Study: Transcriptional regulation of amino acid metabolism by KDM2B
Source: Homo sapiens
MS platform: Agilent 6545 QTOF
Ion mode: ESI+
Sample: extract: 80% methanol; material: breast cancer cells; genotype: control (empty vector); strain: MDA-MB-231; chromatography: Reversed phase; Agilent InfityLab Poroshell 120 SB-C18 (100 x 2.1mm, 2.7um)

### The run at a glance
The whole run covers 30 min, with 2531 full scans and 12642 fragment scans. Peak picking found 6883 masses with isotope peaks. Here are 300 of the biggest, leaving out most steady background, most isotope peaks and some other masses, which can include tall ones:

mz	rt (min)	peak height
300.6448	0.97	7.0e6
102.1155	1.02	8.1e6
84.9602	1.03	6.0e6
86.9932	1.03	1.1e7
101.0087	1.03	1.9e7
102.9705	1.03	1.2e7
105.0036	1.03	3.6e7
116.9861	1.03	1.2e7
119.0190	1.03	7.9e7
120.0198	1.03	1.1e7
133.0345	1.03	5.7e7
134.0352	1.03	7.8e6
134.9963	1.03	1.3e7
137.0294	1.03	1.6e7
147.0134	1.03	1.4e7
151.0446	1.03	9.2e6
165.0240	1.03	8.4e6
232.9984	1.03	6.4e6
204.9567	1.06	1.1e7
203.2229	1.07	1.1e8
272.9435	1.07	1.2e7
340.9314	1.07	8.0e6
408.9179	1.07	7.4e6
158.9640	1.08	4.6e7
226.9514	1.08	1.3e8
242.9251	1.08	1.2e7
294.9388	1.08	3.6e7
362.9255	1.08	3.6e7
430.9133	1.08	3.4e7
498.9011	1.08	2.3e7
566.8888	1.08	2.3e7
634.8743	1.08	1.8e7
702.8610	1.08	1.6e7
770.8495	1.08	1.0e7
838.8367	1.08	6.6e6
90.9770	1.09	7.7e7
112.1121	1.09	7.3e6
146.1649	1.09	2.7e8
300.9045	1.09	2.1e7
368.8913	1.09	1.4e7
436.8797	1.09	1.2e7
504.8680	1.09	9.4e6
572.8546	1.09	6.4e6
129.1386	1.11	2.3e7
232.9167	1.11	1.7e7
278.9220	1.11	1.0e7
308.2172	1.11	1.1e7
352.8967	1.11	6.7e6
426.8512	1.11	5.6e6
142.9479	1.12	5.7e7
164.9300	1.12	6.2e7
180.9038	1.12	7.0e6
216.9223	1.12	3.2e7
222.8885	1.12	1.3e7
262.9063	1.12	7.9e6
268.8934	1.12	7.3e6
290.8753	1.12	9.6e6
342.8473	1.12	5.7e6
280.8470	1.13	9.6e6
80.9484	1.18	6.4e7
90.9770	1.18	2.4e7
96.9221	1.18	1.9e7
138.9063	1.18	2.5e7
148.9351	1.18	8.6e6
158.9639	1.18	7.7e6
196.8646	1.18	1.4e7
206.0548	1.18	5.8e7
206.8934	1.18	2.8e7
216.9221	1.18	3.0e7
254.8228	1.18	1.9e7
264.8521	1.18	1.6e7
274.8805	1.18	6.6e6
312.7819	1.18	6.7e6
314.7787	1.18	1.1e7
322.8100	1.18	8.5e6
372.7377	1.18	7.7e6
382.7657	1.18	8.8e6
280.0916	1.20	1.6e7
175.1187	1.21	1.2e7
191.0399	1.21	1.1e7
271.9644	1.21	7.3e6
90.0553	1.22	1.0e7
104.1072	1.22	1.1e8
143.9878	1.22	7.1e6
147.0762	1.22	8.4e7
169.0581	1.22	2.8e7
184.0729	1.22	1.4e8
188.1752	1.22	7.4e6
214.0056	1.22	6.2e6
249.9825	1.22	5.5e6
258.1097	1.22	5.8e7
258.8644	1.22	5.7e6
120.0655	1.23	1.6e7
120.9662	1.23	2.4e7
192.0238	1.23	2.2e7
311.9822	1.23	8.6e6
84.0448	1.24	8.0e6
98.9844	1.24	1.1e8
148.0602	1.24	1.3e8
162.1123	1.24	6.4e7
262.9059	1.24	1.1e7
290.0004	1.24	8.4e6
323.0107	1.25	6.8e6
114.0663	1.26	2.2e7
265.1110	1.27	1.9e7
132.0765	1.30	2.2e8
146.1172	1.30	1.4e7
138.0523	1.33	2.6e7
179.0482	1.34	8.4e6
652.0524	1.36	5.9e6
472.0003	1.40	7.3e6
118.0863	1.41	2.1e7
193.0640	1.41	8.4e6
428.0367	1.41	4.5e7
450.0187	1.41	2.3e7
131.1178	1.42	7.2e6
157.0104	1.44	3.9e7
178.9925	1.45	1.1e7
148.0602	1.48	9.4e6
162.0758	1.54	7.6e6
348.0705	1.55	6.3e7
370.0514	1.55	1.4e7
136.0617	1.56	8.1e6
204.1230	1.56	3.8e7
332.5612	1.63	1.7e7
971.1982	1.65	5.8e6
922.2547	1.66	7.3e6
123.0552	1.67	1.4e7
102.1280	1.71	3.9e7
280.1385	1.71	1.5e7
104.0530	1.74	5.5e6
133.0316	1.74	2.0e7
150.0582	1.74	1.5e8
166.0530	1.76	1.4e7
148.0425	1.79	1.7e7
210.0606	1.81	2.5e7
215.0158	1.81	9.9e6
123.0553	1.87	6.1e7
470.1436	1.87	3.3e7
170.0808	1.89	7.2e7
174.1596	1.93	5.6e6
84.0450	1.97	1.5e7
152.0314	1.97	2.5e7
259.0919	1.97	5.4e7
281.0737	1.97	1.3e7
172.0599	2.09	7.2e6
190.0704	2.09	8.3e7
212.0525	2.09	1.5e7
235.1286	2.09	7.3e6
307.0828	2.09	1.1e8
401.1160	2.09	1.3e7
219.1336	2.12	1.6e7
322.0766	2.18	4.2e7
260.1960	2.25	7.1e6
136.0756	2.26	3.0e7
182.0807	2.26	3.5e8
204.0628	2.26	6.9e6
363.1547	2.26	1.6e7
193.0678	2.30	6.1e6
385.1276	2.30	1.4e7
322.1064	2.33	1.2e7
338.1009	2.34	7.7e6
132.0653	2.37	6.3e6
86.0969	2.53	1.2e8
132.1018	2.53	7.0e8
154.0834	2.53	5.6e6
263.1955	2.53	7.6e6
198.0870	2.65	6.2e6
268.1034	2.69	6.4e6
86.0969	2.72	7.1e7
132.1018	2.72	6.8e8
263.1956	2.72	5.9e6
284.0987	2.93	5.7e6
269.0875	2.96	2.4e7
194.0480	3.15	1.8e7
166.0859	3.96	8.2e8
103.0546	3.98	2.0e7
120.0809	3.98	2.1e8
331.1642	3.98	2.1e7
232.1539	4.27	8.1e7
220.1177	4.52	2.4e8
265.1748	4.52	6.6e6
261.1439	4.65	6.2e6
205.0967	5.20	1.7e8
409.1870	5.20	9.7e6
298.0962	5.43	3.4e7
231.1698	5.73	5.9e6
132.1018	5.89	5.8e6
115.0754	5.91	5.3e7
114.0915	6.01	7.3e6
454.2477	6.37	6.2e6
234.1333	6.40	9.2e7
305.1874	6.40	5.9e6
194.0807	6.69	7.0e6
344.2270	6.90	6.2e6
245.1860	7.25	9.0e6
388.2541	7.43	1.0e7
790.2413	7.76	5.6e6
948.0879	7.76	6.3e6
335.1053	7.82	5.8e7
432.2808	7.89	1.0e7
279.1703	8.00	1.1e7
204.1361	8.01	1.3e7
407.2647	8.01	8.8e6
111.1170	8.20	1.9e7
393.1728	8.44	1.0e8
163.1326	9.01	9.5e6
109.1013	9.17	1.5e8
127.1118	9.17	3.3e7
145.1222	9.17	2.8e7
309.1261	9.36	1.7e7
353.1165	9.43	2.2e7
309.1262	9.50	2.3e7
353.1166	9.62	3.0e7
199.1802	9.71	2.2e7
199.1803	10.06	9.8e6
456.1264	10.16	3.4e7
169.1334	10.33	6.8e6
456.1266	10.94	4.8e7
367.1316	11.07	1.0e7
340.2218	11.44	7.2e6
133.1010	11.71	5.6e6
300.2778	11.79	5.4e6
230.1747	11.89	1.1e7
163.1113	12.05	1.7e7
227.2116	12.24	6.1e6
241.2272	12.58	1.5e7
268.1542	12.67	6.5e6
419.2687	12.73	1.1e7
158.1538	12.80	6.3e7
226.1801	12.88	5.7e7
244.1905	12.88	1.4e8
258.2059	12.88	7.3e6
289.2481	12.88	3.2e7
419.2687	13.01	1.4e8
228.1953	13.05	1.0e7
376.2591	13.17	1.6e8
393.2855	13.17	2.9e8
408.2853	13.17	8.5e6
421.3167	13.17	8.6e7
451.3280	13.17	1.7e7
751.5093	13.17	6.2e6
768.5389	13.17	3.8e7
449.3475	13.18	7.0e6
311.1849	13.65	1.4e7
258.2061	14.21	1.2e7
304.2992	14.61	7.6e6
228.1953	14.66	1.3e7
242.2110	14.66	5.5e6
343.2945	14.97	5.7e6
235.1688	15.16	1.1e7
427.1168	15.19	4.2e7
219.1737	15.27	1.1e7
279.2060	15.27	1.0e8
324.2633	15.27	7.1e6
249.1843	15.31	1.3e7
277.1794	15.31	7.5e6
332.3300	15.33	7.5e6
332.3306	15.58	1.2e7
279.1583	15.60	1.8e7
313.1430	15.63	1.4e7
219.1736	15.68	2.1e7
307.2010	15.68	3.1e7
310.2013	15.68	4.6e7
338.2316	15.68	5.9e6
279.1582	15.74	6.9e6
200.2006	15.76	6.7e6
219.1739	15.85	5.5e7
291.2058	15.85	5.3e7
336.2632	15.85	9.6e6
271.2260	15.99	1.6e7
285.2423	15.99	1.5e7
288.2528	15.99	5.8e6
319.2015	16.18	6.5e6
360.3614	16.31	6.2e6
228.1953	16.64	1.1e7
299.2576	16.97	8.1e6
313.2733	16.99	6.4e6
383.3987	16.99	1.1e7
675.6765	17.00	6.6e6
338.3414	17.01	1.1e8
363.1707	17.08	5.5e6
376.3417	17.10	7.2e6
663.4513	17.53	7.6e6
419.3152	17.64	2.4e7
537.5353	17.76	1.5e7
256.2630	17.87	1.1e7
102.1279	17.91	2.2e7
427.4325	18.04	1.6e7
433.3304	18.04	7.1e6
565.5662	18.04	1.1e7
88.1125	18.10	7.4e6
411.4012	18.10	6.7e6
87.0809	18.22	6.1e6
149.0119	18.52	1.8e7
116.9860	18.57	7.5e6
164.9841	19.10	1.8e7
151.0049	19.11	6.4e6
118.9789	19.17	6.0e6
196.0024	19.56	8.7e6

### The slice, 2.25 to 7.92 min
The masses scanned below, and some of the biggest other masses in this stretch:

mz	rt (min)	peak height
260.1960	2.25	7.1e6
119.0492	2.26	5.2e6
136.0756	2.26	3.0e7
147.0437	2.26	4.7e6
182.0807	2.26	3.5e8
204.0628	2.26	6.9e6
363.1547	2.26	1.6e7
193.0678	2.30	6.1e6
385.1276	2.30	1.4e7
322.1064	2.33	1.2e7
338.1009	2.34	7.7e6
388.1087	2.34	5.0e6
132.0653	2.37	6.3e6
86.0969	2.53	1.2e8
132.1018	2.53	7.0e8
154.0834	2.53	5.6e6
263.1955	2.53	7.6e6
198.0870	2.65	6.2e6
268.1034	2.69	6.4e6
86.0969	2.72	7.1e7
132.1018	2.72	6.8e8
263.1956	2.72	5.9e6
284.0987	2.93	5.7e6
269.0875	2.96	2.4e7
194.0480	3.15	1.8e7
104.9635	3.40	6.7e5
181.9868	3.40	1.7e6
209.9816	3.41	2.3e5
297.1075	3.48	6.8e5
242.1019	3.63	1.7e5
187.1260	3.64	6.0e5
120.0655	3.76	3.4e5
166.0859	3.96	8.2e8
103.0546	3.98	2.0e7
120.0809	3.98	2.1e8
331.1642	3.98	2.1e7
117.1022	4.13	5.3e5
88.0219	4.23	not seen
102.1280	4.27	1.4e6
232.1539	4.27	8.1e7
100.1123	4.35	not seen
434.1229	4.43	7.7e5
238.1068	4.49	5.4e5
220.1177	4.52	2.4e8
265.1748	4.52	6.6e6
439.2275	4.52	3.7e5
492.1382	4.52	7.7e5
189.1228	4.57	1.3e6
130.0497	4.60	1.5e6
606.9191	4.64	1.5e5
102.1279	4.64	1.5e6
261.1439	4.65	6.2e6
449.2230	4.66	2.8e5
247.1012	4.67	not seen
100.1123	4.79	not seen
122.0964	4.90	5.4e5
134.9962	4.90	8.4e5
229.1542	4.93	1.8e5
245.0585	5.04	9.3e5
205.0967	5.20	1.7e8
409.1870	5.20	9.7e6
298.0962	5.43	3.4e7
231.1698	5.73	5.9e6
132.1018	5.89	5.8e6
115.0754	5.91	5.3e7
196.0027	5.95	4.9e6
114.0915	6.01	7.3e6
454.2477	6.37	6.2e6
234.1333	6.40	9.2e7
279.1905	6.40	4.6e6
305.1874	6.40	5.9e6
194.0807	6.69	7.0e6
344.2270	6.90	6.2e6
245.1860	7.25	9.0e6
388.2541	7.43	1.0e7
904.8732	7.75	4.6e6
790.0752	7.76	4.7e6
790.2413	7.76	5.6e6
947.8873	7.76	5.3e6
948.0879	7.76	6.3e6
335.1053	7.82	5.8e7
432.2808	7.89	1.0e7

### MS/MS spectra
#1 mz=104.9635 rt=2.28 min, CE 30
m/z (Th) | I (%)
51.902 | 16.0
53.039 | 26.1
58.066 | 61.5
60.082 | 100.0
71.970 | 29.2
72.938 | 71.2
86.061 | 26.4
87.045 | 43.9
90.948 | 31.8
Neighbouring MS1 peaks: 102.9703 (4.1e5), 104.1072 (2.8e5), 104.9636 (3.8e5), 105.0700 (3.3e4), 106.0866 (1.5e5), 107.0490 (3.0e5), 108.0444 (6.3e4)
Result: Likely iron adduct ion: FeCH5O2+.

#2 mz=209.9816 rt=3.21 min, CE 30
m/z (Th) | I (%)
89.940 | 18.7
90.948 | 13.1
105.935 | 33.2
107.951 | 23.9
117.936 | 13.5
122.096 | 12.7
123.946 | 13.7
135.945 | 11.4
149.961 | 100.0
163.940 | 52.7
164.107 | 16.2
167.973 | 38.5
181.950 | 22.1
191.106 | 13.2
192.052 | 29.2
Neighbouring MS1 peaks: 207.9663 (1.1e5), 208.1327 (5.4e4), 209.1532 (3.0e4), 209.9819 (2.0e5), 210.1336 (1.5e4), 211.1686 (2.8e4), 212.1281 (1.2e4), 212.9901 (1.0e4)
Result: Likely inorganic or metal-containing ion.

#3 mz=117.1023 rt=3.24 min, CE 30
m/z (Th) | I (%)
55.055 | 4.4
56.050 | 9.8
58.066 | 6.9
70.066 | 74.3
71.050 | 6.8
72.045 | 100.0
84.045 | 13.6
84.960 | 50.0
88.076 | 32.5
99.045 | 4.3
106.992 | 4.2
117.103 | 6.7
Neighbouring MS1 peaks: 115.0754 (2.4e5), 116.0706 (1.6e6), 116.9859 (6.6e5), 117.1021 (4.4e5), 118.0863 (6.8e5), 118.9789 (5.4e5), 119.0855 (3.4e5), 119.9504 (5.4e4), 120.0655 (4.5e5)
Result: C5H13N2O+; most likely C5H12N2O as [M+H]+. No structure assigned. The spectrum may be mixed.
Assigned peaks:
m/z 117.103 precursor
m/z 88.076 C4H10NO+ (CH3N lost)
m/z 72.045 C3H6NO+ (C2H7N lost)
m/z 71.050 C4H7O+ (CH6N2 lost)
m/z 70.066 C4H8N+ (CH5NO lost)
m/z 58.066 C3H8N+ (C2H5NO lost)
m/z 56.050 C3H6N+ (C2H7NO lost)
m/z 55.055 C4H7+ (CH6N2O lost)
Structure candidates for C5H12N2O [M+H]+, most likely first:
39% Tetramethylurea, CN(C)C(=O)N(C)C
61% none of these

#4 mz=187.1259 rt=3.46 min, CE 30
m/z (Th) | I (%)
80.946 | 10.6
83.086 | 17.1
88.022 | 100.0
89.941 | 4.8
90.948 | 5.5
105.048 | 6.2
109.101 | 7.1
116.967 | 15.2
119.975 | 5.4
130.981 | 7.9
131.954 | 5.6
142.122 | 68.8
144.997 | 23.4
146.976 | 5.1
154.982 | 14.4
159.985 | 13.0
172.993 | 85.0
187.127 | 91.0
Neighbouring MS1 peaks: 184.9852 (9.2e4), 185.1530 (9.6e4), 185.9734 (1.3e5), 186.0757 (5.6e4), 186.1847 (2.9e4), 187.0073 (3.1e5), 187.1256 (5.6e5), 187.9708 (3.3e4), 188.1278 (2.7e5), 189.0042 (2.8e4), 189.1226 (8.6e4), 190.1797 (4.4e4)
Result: Low-mass fragments fit 109.101 C8H13+, 83.086 C6H11+.

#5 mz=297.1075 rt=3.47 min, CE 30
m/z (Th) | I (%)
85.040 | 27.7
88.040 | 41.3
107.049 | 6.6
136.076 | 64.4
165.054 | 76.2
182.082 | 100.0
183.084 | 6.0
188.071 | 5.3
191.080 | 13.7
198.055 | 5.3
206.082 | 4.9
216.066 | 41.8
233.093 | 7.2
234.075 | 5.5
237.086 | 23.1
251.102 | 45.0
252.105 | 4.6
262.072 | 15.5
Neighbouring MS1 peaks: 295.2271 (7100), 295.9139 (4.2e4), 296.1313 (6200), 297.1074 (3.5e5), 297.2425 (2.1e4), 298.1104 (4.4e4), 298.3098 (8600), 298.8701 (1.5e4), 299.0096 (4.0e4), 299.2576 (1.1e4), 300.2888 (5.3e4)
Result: Likely Aspartyltyrosine, NC(CC(=O)O)C(=O)NC(Cc1ccc(O)cc1)C(=O)O or a close isomer (C13H16N2O6, [M+H]+). Likely class: Carboxylic acids and derivatives.
Assigned peaks:
m/z 262.072 C13H12NO5+ (H2O + NH3 lost)
m/z 233.093 C12H13N2O3+ (CH2O2 + H2O lost)
m/z 216.066 C12H10NO3+
m/z 206.082 C11H12NO3+ (C2H5NO3 lost)
m/z 198.055 C12H8NO2+
m/z 188.071 C11H10NO2+ (C2H7NO4 lost)
m/z 182.082 C9H12NO3+ (C4H5NO3 lost)
m/z 165.054 C9H9O3+ (C4H8N2O3 lost)
m/z 136.076 C8H10NO+ (C5H7NO5 lost)
m/z 107.049 C7H7O+ (C6H10N2O5 lost)
m/z 88.040 C3H6NO2+
m/z 85.040 C3H5N2O+

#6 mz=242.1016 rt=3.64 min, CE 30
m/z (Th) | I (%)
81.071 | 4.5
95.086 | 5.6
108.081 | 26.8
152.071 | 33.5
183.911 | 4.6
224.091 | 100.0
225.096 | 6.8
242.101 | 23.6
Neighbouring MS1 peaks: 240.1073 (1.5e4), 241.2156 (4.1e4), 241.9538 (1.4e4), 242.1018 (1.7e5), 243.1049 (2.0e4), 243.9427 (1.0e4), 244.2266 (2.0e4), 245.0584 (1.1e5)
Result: Low-mass fragments fit 152.071 C8H10NO2+, 108.081 C7H10N+, 95.086 C7H11+.

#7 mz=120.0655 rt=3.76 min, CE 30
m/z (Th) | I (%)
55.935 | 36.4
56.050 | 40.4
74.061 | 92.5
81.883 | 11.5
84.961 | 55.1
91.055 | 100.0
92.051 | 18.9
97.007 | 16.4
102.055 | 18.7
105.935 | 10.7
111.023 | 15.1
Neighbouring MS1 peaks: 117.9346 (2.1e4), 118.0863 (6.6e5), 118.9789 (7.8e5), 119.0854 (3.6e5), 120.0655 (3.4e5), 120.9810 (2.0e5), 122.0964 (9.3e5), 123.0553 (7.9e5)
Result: Likely threonine, CC(O)C(N)C(=O)O (C4H9NO3, [M+H]+).

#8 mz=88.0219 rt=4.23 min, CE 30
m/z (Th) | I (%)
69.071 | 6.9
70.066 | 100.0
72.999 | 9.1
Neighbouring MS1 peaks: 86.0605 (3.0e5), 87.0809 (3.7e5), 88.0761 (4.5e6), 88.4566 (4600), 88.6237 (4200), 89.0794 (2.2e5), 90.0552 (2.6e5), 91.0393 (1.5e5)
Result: No confident match or formula.

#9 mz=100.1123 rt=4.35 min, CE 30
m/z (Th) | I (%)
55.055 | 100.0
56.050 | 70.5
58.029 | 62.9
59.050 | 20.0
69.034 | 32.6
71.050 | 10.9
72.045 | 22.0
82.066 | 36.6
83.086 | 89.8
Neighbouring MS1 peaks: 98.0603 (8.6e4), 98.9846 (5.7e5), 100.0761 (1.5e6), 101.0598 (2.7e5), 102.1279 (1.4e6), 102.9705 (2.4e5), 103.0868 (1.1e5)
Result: C6H14N+; most likely C6H13N as [M+H]+. No structure assigned.
Assigned peaks:
m/z 83.086 C6H11+ (NH3 lost)
m/z 56.050 C3H6N+ (C3H8 lost)
m/z 55.055 C4H7+ (C2H7N lost)
Structure candidates for C6H13N [M+H]+, most likely first:
27% Cyclohexylamine, NC1CCCCC1
73% none of these

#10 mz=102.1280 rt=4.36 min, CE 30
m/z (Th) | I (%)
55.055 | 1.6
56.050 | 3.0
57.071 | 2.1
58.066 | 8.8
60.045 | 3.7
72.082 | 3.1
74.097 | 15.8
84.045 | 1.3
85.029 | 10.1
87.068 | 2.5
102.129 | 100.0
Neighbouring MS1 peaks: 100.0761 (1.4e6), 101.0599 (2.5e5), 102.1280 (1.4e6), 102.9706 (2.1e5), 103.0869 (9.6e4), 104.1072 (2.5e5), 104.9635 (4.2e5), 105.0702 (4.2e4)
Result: C6H16N+; most likely C6H15N as [M+H]+. No structure assigned.
Assigned peaks:
m/z 102.129 precursor
m/z 74.097 C4H12N+ (C2H4 lost)
m/z 72.082 C4H10N+ (C2H6 lost)
m/z 58.066 C3H8N+ (C3H8 lost)
m/z 57.071 C4H9+ (C2H7N lost)
m/z 55.055 C4H7+
Structure candidates for C6H15N [M+H]+, most likely first:
52% Triethylamine, CCN(CC)CC
5% hexylamine, CCCCCCN
43% none of these

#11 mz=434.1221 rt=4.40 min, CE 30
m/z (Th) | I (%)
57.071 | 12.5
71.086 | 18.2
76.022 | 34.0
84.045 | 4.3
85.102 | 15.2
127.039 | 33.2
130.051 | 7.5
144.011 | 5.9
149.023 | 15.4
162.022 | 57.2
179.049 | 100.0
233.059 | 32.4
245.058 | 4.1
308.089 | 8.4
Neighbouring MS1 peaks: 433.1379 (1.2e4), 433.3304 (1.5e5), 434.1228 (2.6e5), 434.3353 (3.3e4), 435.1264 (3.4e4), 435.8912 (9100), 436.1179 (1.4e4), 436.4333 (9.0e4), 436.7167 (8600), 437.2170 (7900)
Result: C16H24N3O9S+; most likely C16H23N3O9S as [M+H]+. No structure assigned.
Assigned peaks:
m/z 308.089 C13H14N3O6+
m/z 149.023 C8H5O3+
m/z 144.011 C5H6NO2S+
m/z 130.051 C5H8NO3+
m/z 127.039 C6H7O3+
m/z 85.102 C6H13+
m/z 84.045 C4H6NO+
m/z 76.022 C2H6NS+
m/z 71.086 C5H11+
m/z 57.071 C4H9+

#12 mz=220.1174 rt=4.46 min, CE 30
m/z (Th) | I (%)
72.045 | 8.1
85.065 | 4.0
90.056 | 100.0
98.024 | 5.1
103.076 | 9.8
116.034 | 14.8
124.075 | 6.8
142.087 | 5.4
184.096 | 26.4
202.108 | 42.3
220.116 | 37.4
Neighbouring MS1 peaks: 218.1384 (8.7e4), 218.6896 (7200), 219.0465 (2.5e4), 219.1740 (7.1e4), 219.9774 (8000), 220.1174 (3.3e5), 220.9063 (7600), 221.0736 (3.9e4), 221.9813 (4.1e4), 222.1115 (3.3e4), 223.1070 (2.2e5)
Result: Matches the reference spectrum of pantothenic acid. Formula C9H17NO5, ion [M+H]+, structure CC(C)(CO)C(O)C(=O)NCCC(=O)O.
Assigned peaks:
m/z 220.116 precursor
m/z 202.108 C9H16NO4+ (H2O lost)
m/z 142.087 C7H12NO2+ (C2H6O3 lost)
m/z 124.075 C7H10NO+
m/z 116.034 C4H6NO3+ from *C(=O)NCCC(=O)O
m/z 103.076 C5H11O2+ from *C(O)C(C)(C)CO
m/z 98.024 C4H4NO2+
m/z 90.056 C3H8NO2+ (C6H10O3 lost)
m/z 85.065 C5H9O+ (C4H9NO4 lost)
m/z 72.045 C3H6NO+ (C6H12O4 lost)

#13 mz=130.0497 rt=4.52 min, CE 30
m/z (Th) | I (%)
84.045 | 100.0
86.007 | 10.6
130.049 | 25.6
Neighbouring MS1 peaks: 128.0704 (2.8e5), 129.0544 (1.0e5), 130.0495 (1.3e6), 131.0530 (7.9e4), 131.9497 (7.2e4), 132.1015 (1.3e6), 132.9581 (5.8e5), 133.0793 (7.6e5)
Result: Composition C5H8NO3+; not identified further.
Assigned peaks:
m/z 130.049 precursor
m/z 84.045 C4H6NO+ (CH2O2 lost)

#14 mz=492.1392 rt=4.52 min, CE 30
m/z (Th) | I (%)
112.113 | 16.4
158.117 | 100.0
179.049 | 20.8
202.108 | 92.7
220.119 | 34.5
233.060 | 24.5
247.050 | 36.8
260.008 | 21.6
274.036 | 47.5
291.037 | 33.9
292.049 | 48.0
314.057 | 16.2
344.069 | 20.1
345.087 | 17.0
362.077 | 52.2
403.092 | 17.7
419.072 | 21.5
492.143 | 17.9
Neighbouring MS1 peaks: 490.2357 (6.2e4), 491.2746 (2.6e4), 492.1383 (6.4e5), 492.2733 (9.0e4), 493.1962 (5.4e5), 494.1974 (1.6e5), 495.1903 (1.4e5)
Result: Level 4: C18H18FN9O7 | [M+H]+.
Assigned peaks:
m/z 492.143 precursor
m/z 345.087 C13H10FN8O3+ (C5H9NO4 lost)
m/z 292.049 C11H7FN5O4+
m/z 291.037 C11H7N4O6+
m/z 247.050 C8H4FN8O+
m/z 112.113 C7H14N+

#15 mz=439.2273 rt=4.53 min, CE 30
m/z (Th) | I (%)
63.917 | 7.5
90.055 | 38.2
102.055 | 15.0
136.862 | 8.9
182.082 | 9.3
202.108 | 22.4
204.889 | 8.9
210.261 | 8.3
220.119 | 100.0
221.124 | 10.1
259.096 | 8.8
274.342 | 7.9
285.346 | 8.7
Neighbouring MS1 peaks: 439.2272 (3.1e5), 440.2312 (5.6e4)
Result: Comes out with scan 12, and together they fit one molecule, C9H17NO5, as [M+H]+ there and [2M+H]+ here. That would make the ion C18H35N2O10+.
Assigned peaks:
m/z 220.119 C9H18NO5+
m/z 202.108 C9H16NO4+
m/z 182.082 C9H12NO3+
m/z 102.055 C4H8NO2+
m/z 90.055 C3H8NO2+

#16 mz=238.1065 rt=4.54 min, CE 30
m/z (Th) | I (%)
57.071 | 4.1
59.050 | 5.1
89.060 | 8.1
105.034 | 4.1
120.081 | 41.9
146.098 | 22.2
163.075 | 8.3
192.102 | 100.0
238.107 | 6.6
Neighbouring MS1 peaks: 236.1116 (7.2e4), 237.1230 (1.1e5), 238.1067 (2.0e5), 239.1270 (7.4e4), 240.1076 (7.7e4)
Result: C12H16NO4+; most likely C12H15NO4 as [M+H]+. No structure assigned. Likely class: Carboxylic acids and derivatives. This scan alone may not settle the call.
Assigned peaks:
m/z 238.107 precursor
m/z 192.102 C11H14NO2+ (CH2O2 lost)
m/z 163.075 C10H11O2+ (C2H5NO2 lost)
m/z 146.098 C10H12N+ (C2H4O4 lost)
m/z 120.081 C8H10N+ (C4H6O4 lost)
m/z 105.034 C7H5O+ (C5H11NO3 lost)
m/z 89.060 C4H9O2+ (C8H7NO2 lost)
m/z 59.050 C3H7O+ (C9H9NO3 lost)
m/z 57.071 C4H9+ (C8H7NO4 lost)
Structure candidates for C12H15NO4 [M+H]+, most likely first:
13% N-lactoyl-phenylalanine, CC(O)C(=O)NC(Cc1ccccc1)C(=O)O
6% 3-hydroxypropionyl phenylalanine, O=C(CCO)NC(Cc1ccccc1)C(=O)O
81% none of these

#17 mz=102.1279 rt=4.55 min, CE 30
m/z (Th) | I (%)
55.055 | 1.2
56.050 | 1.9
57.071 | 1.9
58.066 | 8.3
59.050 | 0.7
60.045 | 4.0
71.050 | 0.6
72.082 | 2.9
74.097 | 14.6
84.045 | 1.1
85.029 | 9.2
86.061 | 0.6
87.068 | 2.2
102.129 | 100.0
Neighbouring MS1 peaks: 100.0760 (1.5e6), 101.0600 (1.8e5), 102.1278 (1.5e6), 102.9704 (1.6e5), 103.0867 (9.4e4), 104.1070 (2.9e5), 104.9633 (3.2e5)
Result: C6H16N+; most likely C6H15N as [M+H]+. No structure assigned. Likely class: Organonitrogen compounds.
Assigned peaks:
m/z 102.129 precursor
m/z 74.097 C4H12N+ (C2H4 lost)
m/z 72.082 C4H10N+ (C2H6 lost)
m/z 58.066 C3H8N+ (C3H8 lost)
m/z 57.071 C4H9+ (C2H7N lost)
m/z 55.055 C4H7+
Structure candidates for C6H15N [M+H]+, most likely first:
52% Triethylamine, CCN(CC)CC
5% hexylamine, CCCCCCN
43% none of these

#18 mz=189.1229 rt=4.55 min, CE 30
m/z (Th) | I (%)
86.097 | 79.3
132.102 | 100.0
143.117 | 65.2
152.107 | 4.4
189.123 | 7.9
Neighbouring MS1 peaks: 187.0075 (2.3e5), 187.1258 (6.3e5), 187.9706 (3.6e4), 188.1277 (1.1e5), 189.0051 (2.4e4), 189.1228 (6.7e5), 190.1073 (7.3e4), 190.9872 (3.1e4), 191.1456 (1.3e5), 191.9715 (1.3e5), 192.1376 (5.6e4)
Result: C8H17N2O3+; most likely C8H16N2O3 as [M+H]+. No structure assigned.
Assigned peaks:
m/z 189.123 precursor
m/z 132.102 C6H14NO2+ (C2H3NO lost)
m/z 86.097 C5H12N+ (C3H5NO3 lost)
Structure candidates for C8H16N2O3 [M+H]+, most likely first:
15% Gly-Ile, CCC(C)C(NC(=O)CN)C(=O)O
12% Gly-Leu, CC(C)CC(NC(=O)CN)C(=O)O
73% none of these

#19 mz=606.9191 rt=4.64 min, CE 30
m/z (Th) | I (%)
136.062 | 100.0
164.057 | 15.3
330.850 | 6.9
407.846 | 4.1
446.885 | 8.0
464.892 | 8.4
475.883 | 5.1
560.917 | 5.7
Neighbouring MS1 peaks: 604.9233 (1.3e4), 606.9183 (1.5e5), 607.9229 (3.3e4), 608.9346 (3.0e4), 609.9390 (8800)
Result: Low-mass fragments fit 164.057 C6H6N5O+, 136.062 C5H6N5+.

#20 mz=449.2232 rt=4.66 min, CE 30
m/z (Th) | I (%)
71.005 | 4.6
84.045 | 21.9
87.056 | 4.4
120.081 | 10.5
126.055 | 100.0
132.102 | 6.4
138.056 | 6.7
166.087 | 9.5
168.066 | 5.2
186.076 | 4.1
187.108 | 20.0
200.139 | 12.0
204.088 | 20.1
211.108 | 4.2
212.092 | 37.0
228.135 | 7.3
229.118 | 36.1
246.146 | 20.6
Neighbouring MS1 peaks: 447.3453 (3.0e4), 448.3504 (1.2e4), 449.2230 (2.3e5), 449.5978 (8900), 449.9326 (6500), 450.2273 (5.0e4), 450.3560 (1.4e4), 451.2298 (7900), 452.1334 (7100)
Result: C18H33N4O9+; most likely C18H32N4O9 as [M+H]+. No structure assigned.
Assigned peaks:
m/z 246.146 C10H20N3O4+
m/z 228.135 C10H18N3O3+
m/z 212.092 C8H12N4O3+•
m/z 211.108 C10H15N2O3+
m/z 204.088 C8H14NO5+
m/z 187.108 C8H15N2O3+
m/z 168.066 C8H10NO3+
m/z 166.087 C9H12NO2+
m/z 138.056 C7H8NO2+
m/z 132.102 C6H14NO2+
m/z 126.055 C6H8NO2+
m/z 120.081 C8H10N+
m/z 87.056 C3H7N2O+
m/z 84.045 C4H6NO+
Structure candidates for C18H32N4O9 [M+H]+, most likely first:
10% CC(=O)NC1C(NC(=O)CC(N)C(=O)NC(CC(C)C)C(=O)O)OC(CO)C(O)C1O (in silico)
3% CCC(C)C(NC(=O)C(N)CC(=O)NC1OC(CO)C(O)C(O)C1NC(C)=O)C(=O)O (in silico)
87% none of these

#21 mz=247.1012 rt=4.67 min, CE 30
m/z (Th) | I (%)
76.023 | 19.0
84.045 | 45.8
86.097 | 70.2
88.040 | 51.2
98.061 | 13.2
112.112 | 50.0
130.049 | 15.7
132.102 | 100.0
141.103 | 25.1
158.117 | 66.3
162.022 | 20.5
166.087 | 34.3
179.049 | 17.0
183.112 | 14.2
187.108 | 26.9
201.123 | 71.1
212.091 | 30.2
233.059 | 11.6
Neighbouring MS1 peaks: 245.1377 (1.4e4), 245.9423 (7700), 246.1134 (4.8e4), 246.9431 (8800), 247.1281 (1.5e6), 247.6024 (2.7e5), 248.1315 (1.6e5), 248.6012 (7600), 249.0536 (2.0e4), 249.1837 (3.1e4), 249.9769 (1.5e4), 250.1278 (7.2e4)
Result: Unknown.

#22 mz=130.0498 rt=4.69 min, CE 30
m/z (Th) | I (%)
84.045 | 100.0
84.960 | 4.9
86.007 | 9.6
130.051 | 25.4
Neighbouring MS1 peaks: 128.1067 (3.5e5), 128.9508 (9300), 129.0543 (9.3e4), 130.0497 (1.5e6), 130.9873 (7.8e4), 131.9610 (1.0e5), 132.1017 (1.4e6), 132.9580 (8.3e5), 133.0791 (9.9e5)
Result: Composition C5H8NO3+; not identified further. Likely class: Carboxylic acids and derivatives.
Assigned peaks:
m/z 130.051 precursor
m/z 84.045 C4H6NO+ (CH2O2 lost)

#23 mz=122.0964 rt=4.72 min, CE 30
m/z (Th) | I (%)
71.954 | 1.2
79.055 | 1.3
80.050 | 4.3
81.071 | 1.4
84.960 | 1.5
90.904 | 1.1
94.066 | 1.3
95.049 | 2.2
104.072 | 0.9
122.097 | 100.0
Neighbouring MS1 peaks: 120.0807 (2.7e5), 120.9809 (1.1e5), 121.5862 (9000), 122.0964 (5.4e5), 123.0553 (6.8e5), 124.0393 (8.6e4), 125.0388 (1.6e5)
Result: Composition C8H12N+; not identified further.
Assigned peaks:
m/z 122.097 precursor
m/z 94.066 C6H8N+ (C2H4 lost)
m/z 81.071 C6H9+ (C2H3N lost)
m/z 80.050 C5H6N+ (C3H6 lost)
m/z 79.055 C6H7+ (C2H5N lost)

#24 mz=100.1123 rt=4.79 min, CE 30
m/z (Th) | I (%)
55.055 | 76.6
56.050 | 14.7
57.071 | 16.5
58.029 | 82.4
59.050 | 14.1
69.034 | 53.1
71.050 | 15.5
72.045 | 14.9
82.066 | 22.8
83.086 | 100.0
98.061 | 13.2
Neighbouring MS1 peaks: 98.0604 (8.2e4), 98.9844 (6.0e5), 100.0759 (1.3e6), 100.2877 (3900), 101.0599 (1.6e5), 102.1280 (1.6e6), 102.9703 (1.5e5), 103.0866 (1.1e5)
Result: C6H14N+; most likely C6H13N as [M+H]+. No structure assigned.

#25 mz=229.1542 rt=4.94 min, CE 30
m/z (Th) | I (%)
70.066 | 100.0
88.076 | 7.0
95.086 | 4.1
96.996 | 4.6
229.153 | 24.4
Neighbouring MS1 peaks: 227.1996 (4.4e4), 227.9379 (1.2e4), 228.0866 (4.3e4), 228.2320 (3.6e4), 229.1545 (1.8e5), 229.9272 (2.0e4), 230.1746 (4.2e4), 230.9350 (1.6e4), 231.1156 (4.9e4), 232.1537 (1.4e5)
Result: Ion formula probably C11H21N2O3+. This scan alone may not settle the call.
Assigned peaks:
m/z 229.153 precursor
m/z 95.086 C7H11+ (C4H10N2O3 lost)
m/z 88.076 C4H10NO+ (C7H11NO2 lost)
m/z 70.066 C4H8N+ (C7H13NO3 lost)

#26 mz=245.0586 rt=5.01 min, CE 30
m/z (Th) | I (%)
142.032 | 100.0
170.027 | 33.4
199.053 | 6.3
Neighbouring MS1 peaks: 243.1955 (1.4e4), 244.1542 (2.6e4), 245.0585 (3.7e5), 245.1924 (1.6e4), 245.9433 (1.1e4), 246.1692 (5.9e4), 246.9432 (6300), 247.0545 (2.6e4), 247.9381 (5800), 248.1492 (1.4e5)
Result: Composition C9H13N2O4S+; not identified further.
Assigned peaks:
m/z 170.027 C7H8NO2S+ (C2H5NO2 lost)
m/z 142.032 C6H8NOS+ (C3H5NO3 lost)

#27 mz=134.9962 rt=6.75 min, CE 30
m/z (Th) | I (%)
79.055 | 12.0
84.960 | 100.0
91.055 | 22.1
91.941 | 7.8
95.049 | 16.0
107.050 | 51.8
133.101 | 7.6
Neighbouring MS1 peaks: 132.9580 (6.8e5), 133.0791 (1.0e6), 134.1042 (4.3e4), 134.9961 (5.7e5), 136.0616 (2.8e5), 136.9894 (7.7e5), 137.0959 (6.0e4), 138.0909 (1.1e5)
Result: No annotation.

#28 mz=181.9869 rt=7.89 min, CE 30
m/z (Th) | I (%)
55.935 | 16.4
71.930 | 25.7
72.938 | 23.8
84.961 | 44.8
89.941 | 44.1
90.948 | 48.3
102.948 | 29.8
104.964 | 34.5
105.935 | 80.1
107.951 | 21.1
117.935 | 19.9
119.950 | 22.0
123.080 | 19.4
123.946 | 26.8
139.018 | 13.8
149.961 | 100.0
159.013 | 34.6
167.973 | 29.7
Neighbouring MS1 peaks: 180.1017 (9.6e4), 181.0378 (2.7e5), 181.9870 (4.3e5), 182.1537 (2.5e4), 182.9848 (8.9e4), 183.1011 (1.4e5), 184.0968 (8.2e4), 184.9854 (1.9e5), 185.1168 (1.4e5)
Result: Likely inorganic or metal-containing ion.

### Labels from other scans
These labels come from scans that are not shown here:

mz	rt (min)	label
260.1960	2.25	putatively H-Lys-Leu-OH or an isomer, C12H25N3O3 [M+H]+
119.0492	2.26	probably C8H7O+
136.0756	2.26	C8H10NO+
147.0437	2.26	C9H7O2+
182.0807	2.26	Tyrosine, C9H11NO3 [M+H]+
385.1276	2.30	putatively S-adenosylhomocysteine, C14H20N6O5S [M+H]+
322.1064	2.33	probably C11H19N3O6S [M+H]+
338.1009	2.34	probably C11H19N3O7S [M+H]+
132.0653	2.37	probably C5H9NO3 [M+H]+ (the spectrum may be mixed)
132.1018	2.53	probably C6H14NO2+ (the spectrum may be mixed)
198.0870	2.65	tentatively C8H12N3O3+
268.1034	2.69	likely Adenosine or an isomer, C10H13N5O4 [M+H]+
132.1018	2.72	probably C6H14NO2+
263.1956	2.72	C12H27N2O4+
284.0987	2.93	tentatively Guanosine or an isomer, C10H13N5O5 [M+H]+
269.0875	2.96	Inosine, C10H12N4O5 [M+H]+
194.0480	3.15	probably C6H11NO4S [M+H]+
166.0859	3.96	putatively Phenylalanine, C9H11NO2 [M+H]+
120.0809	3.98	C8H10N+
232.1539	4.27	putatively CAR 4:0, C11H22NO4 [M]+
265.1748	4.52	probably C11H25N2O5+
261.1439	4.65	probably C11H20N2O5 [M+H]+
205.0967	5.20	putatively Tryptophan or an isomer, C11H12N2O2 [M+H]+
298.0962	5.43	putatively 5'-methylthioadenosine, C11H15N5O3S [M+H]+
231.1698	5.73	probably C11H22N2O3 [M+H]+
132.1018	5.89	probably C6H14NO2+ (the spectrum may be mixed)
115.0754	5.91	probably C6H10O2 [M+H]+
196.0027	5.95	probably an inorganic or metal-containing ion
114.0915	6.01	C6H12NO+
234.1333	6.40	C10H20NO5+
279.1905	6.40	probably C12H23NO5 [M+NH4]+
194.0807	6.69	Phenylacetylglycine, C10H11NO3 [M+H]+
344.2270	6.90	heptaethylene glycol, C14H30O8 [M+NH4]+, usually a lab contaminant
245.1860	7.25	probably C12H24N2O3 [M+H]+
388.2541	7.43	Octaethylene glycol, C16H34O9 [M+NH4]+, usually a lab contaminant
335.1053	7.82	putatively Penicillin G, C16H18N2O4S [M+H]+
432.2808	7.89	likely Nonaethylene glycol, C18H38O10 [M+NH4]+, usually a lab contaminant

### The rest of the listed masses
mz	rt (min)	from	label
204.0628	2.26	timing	probably [M+Na]+ of the molecule that gives 182.0807 (Tyrosine)
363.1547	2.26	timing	probably [2M+H]+ of the molecule that gives 182.0807 (Tyrosine)
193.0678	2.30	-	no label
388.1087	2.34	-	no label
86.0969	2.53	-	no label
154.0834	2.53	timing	probably [M+Na]+ of the molecule that gives 132.1018 (C6H13NO2)
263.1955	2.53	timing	probably [2M+H]+ of the molecule that gives 132.1018 (C6H13NO2)
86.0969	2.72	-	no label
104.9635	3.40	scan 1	probably an iron adduct ion
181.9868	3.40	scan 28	probably an inorganic or metal-containing ion
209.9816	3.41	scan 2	probably an inorganic or metal-containing ion
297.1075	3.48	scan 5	likely Aspartyltyrosine or an isomer, C13H16N2O6 [M+H]+
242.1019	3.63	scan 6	no label
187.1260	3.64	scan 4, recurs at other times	no label (perhaps background, or a peak's tail)
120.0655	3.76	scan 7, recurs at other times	likely threonine, C4H9NO3 [M+H]+ (perhaps background, or a peak's tail)
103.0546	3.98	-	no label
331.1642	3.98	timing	probably [2M+H]+ of the molecule that gives 166.0859 (putatively Phenylalanine)
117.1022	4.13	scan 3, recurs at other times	probably C5H12N2O [M+H]+ (the spectrum may be mixed) (perhaps background, or a peak's tail)
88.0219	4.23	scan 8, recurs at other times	no label (perhaps background, or a peak's tail)
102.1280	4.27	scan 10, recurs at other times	probably C6H15N [M+H]+ (perhaps background, or a peak's tail)
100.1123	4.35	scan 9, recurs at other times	probably C6H13N [M+H]+ (not in the survey scan, so doubtful) (perhaps background, or a peak's tail)
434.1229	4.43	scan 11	probably C16H23N3O9S [M+H]+
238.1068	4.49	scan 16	probably C12H15NO4 [M+H]+
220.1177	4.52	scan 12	putatively pantothenic acid, C9H17NO5 [M+H]+
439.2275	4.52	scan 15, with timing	probably [2M+H]+ of the molecule that gives 220.1177 (putatively pantothenic acid)
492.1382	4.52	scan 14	probably C18H18FN9O7 [M+H]+
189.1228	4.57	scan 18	probably C8H16N2O3 [M+H]+
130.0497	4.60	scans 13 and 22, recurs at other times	C5H8NO3+ (perhaps background, or a peak's tail)
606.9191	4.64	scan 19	no label
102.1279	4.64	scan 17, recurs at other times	probably C6H15N [M+H]+ (perhaps background, or a peak's tail)
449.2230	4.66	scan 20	probably C18H32N4O9 [M+H]+
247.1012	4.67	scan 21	no label
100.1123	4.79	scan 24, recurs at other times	probably C6H13N [M+H]+ (not in the survey scan, so doubtful) (perhaps background, or a peak's tail)
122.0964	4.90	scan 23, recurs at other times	C8H12N+ (perhaps background, or a peak's tail)
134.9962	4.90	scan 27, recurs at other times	no label (perhaps background, or a peak's tail)
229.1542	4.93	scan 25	tentatively C11H21N2O3+
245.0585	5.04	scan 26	C9H13N2O4S+
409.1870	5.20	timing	probably [2M+H]+ of the molecule that gives 205.0967 (putatively Tryptophan or an isomer)
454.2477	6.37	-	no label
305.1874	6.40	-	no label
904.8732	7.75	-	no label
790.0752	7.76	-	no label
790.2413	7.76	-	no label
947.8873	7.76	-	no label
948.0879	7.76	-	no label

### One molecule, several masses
- At 2.26 min, 3 masses probably come from one molecule, Tyrosine (C9H11NO3): 182.0807 [M+H]+, 204.0628 [M+Na]+ and 363.1547 [2M+H]+.
- At 2.53 min, 3 masses probably come from one molecule, C6H13NO2: 132.1018 [M+H]+, 154.0834 [M+Na]+ and 263.1955 [2M+H]+.
- At 3.96 min, 2 masses probably come from one molecule, putatively Phenylalanine (C9H11NO2): 166.0859 [M+H]+ and 331.1642 [2M+H]+.
- At 4.52 min, 2 masses probably come from one molecule, putatively pantothenic acid (C9H17NO5): 220.1177 [M+H]+ and 439.2275 [2M+H]+.
- At 5.20 min, 2 masses probably come from one molecule, putatively Tryptophan or an isomer (C11H12N2O2): 205.0967 [M+H]+ and 409.1870 [2M+H]+.